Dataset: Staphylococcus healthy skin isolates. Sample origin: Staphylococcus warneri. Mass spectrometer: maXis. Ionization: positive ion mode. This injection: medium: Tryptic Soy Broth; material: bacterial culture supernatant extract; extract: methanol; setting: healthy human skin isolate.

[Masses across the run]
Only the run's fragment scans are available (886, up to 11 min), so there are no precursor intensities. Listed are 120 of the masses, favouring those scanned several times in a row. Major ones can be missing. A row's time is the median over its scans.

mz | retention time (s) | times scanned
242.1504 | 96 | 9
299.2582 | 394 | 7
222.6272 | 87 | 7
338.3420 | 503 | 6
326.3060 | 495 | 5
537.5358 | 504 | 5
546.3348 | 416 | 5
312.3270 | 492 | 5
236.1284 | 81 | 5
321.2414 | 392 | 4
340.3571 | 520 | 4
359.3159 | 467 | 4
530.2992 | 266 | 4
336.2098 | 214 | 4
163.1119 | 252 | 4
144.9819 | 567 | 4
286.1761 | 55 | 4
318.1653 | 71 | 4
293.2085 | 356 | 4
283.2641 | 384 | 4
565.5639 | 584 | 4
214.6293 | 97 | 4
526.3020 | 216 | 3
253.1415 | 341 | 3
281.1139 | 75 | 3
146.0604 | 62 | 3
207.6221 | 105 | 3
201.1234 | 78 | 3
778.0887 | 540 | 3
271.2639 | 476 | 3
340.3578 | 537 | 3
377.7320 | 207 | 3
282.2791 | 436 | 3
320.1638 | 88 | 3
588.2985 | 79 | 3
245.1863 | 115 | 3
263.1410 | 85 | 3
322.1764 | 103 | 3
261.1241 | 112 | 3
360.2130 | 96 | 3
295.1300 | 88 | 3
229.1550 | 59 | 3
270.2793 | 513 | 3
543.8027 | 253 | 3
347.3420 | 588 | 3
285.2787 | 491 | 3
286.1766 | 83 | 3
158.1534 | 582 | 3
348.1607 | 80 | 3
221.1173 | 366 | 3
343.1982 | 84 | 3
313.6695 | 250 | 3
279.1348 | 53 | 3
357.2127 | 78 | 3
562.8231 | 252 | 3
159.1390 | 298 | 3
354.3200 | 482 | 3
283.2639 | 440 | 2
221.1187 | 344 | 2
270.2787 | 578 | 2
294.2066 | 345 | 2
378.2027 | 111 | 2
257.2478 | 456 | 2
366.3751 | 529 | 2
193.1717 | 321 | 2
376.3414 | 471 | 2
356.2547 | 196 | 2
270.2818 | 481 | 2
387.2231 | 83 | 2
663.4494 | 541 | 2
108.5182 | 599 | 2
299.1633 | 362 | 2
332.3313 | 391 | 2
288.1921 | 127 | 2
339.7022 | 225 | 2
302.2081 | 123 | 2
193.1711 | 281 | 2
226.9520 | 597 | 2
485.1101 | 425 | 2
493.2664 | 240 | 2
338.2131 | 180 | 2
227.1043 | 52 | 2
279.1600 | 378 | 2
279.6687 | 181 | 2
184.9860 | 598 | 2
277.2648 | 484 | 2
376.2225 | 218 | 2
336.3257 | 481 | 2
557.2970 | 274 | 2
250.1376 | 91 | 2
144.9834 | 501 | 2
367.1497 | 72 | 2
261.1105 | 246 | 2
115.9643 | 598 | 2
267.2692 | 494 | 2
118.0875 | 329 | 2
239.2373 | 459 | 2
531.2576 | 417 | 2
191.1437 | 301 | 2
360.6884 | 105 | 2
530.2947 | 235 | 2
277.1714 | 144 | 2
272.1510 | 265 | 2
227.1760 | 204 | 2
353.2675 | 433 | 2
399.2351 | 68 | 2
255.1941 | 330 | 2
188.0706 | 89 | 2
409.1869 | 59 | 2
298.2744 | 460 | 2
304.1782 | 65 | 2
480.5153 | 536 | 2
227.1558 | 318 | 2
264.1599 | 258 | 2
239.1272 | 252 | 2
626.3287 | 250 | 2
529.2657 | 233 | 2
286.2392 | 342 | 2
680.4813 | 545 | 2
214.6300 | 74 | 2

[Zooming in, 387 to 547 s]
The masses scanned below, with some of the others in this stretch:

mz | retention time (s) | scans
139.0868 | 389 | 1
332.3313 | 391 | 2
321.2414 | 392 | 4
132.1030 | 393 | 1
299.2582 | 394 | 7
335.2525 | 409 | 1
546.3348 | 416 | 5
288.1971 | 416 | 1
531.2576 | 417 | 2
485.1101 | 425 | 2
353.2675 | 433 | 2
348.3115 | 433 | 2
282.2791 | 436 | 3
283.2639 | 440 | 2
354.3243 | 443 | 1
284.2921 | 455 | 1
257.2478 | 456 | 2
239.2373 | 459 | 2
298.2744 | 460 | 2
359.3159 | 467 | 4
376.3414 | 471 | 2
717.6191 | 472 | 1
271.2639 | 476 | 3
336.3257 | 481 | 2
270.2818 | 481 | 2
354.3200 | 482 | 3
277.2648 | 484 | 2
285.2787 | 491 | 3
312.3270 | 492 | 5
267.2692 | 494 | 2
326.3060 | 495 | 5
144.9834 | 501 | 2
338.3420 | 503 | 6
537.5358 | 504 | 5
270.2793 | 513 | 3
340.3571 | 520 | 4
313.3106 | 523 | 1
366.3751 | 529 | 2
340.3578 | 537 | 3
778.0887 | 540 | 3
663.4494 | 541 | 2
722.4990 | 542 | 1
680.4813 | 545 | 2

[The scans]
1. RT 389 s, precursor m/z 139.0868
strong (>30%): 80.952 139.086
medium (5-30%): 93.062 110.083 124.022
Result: Tentative composition C7H11N2O+.

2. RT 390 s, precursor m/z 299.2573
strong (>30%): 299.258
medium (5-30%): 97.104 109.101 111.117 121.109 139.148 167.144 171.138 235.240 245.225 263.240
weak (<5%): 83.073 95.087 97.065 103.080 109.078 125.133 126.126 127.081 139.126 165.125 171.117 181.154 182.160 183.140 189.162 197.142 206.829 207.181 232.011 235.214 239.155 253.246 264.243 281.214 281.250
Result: Tentative composition C18H35O3+.

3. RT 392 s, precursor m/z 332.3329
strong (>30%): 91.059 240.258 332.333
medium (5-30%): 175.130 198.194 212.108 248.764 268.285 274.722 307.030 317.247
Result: Tentative composition C23H42N+. A better scan would help confirm this. Much of the strong signal is not assigned to this ion.

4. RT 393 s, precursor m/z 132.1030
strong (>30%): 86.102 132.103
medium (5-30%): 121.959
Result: Ion formula C6H14NO2+; adduct and structure open. A better scan would help confirm this.

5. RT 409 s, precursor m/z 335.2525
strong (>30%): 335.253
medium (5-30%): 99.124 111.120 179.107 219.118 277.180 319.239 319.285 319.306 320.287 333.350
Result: Tentative composition C19H36NaO3+. Another ion of the same compound would help confirm this.

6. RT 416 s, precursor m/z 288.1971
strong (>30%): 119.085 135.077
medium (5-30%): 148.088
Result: Likely formula C18H22O2 ([M+NH4]+, ion C18H26NO2+). A better scan would help confirm this. Estimated probability 0.91.
Peak formulas, by exact mass: 119.085 = C9H11+

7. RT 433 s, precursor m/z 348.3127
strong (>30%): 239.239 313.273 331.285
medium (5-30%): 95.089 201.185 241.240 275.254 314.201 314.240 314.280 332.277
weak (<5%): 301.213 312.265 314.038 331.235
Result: [M+NH4]+ of C19H38O4. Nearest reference: MG 16:0; the fit is partial.
Peak formulas, by exact mass: 239.239 = C16H31O+; 313.273 = C19H37O3+ (loss of H2O + NH3); 331.285 = C19H39O4+ (loss of NH3)

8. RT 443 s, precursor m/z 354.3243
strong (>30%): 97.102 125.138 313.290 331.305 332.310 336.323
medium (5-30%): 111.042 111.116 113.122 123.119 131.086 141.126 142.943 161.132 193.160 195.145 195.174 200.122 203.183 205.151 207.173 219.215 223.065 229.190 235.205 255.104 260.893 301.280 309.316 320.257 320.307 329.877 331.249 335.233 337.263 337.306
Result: Fragments with one fitting formula: 111.116 C8H15+, 97.102 C7H13+.

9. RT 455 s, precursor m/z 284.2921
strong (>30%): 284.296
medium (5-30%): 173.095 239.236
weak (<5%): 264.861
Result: Tentative composition C18H38NO+.

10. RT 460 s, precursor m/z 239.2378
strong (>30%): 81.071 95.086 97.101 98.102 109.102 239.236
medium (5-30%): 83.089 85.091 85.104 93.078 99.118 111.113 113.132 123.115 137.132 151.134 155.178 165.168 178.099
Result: Ion formula C16H31O+; adduct and structure open. Estimated probability 1.00.
Peak formulas, by exact mass: 81.071 = C6H9+; 95.086 = C7H11+; 97.101 = C7H13+; 99.118 = C7H15+; 109.102 = C8H13+; 113.132 = C8H17+; 123.115 = C9H15+; 137.132 = C10H17+; 155.178 = C11H23+ (loss of C5H8O); 239.236 = precursor

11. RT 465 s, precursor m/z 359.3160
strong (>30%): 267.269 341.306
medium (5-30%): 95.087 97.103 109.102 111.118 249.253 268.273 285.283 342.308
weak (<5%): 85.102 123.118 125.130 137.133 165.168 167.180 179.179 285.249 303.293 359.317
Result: Likely the lipid MG 18:0 (C21H42O4, [M+H]+). Estimated probability 0.75.
Peak formulas, by exact mass: 95.087 = C7H11+; 97.103 = C7H13+; 109.102 = C8H13+; 111.118 = C8H15+; 123.118 = C9H15+; 267.269 = C18H35O+ (loss of C3H8O3); 341.306 = C21H41O3+ (loss of H2O); 359.317 = precursor

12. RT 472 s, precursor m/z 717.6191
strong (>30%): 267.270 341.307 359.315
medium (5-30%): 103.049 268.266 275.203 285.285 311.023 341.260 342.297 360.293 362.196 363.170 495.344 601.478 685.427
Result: Comes out with scan 11, and the two masses fit one molecule, C21H42O4, as [M+H]+ there and [2M+H]+ here. That would make the ion C42H85O8+.
Peak formulas, by exact mass: 267.270 = C18H35O+; 275.203 = C18H27O2+; 341.307 = C21H41O3+; 359.315 = C21H43O4+

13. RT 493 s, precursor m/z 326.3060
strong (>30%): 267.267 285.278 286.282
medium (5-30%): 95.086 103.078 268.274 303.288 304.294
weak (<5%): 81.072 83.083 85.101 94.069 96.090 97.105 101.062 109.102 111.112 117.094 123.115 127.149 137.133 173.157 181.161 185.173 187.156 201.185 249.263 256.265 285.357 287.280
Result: Ion formula C20H40NO2+; adduct and structure open. Estimated probability 0.95.
Peak formulas, by exact mass: 95.086 = C7H11+; 137.133 = C10H17+; 267.267 = C18H35O+ (loss of C2H5NO); 285.278 = C18H37O2+ (loss of C2H3N)

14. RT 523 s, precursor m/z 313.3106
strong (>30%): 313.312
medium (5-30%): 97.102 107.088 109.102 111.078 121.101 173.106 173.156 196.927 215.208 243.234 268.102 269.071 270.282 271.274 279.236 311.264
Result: Tentative composition C20H41O2+. A better scan would help confirm this.

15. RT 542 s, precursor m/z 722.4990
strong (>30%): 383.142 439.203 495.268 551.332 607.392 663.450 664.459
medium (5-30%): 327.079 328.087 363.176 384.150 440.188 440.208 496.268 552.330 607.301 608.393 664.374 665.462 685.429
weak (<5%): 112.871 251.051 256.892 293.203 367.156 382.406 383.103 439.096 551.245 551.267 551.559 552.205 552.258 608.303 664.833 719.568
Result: Tentative composition C44H69NO5P+. Estimated probability 0.58.
Peak formulas, by exact mass: 382.406 = C25H52NO+; 439.203 = C26H32O4P+; 495.268 = C30H40O4P+; 551.332 = C34H48O4P+; 607.392 = C38H56O4P+; 663.450 = C42H64O4P+ (loss of C2H5NO)

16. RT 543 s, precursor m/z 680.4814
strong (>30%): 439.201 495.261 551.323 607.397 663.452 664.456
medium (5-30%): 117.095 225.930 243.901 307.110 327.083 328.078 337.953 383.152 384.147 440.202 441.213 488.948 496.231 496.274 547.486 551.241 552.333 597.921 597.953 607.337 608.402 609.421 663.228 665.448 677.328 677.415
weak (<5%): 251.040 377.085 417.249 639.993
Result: Ion formula C42H67NO4P+; adduct and structure open. Estimated probability 0.94.
Peak formulas, by exact mass: 439.201 = C26H32O4P+; 441.213 = C26H34O4P+; 495.261 = C30H40O4P+; 547.486 = C39H63O+; 551.323 = C34H48O4P+; 607.397 = C38H56O4P+ (loss of C4H11N); 663.452 = C42H64O4P+ (loss of NH3)

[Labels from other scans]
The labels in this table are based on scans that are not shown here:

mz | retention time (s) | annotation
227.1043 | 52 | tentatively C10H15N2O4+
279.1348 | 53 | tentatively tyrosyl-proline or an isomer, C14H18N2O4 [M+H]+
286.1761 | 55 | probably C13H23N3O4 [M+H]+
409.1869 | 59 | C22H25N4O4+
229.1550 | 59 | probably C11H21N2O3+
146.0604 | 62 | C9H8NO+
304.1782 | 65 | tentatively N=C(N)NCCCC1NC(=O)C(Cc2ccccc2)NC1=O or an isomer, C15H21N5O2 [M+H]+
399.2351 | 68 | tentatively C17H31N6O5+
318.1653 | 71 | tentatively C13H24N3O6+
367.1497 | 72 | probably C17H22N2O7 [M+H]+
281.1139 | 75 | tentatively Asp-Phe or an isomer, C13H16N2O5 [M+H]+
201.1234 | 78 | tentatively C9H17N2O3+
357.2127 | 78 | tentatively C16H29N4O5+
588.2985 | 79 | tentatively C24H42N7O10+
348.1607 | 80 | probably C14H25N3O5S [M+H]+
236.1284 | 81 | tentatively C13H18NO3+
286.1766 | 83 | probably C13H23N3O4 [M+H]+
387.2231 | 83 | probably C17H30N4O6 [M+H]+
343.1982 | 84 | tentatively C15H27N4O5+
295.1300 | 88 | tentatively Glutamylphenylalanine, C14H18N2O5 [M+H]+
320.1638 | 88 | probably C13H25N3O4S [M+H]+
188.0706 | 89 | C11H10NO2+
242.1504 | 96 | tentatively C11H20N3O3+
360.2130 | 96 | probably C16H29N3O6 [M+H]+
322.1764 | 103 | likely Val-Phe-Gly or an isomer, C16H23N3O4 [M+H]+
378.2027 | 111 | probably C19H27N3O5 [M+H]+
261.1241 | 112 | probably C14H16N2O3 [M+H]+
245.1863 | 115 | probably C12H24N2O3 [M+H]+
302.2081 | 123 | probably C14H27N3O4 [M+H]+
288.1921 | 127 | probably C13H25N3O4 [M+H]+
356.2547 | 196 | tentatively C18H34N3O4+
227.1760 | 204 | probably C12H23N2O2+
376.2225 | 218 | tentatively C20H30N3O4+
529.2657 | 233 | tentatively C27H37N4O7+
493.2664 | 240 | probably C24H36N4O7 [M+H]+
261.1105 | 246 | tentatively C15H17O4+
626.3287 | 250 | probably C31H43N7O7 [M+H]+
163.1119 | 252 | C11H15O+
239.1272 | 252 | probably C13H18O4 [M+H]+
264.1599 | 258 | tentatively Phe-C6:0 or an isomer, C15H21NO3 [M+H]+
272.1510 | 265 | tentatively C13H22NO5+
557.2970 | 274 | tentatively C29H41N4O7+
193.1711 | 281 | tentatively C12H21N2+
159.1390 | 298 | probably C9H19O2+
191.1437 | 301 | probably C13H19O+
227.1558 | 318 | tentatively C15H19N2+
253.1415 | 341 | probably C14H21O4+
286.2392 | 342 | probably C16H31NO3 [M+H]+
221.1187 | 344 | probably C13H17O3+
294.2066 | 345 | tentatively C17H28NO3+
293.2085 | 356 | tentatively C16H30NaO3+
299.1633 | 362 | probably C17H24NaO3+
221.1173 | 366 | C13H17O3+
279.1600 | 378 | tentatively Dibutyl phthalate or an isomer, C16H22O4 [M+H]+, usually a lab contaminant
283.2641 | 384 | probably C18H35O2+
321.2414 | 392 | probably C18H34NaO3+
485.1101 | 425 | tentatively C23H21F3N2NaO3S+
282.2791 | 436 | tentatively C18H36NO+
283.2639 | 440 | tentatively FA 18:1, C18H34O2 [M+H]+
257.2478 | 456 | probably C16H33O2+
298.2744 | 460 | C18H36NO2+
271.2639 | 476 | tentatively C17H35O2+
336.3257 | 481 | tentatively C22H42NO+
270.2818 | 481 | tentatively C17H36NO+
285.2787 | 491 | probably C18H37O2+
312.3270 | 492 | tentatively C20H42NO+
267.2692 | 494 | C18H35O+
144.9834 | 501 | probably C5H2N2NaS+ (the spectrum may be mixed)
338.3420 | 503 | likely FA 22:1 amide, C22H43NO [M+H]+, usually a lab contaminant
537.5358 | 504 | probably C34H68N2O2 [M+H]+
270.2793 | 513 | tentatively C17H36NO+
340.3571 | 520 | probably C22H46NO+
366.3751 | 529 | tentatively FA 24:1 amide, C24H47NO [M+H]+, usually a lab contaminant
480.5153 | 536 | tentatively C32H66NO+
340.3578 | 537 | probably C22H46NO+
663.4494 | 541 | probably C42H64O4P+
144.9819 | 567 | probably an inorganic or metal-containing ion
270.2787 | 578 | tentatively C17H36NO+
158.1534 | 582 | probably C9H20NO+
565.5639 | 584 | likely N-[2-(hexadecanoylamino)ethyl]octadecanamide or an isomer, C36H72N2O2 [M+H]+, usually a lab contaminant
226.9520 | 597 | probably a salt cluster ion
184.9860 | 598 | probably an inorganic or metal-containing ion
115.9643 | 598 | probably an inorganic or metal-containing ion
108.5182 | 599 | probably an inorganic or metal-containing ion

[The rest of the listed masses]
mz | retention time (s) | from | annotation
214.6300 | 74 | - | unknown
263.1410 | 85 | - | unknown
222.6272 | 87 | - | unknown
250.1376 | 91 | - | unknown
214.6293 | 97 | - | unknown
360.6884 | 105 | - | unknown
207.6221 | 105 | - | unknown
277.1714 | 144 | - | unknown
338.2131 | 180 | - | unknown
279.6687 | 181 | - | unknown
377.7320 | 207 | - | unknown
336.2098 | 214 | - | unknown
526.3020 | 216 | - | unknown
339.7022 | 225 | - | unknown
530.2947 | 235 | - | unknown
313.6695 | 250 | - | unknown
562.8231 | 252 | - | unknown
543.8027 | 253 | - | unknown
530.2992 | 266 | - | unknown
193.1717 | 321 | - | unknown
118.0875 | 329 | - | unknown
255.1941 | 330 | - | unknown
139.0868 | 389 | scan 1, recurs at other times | tentatively C7H11N2O+ (perhaps background, or a peak's tail)
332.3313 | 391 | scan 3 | tentatively C23H42N+ (the spectrum may be mixed)
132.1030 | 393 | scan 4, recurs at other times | probably C6H14NO2+ (perhaps background, or a peak's tail)
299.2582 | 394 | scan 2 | tentatively C18H35O3+
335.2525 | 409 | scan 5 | tentatively C19H36NaO3+
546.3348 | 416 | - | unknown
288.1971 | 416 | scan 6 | probably C18H22O2 [M+NH4]+
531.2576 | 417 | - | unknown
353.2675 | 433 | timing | probably [M+Na]+ of the molecule that gives 348.3115 (tentatively MG 16:0 or an isomer)
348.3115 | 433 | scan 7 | tentatively MG 16:0 or an isomer, C19H38O4 [M+NH4]+
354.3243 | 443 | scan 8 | unknown
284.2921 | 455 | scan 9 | tentatively C18H38NO+
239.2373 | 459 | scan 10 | C16H31O+
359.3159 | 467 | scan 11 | likely MG 18:0, C21H42O4 [M+H]+
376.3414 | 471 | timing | probably [M+NH4]+ of the molecule that gives 359.3159 (likely MG 18:0)
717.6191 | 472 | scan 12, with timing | probably [2M+H]+ of the molecule that gives 359.3159 (likely MG 18:0)
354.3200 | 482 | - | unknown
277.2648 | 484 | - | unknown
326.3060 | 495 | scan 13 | C20H40NO2+
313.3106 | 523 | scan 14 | tentatively C20H41O2+
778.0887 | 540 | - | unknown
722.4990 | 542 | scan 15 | tentatively C44H69NO5P+
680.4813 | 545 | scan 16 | C42H67NO4P+
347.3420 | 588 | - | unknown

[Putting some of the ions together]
- At 433 s, 2 masses probably come from one molecule, tentatively MG 16:0 or an isomer (C19H38O4): 348.3115 [M+NH4]+ and 353.2675 [M+Na]+.
- At 467 s, 3 masses probably come from one molecule, likely MG 18:0 (C21H42O4): 359.3159 [M+H]+, 376.3414 [M+NH4]+ and 717.6191 [2M+H]+.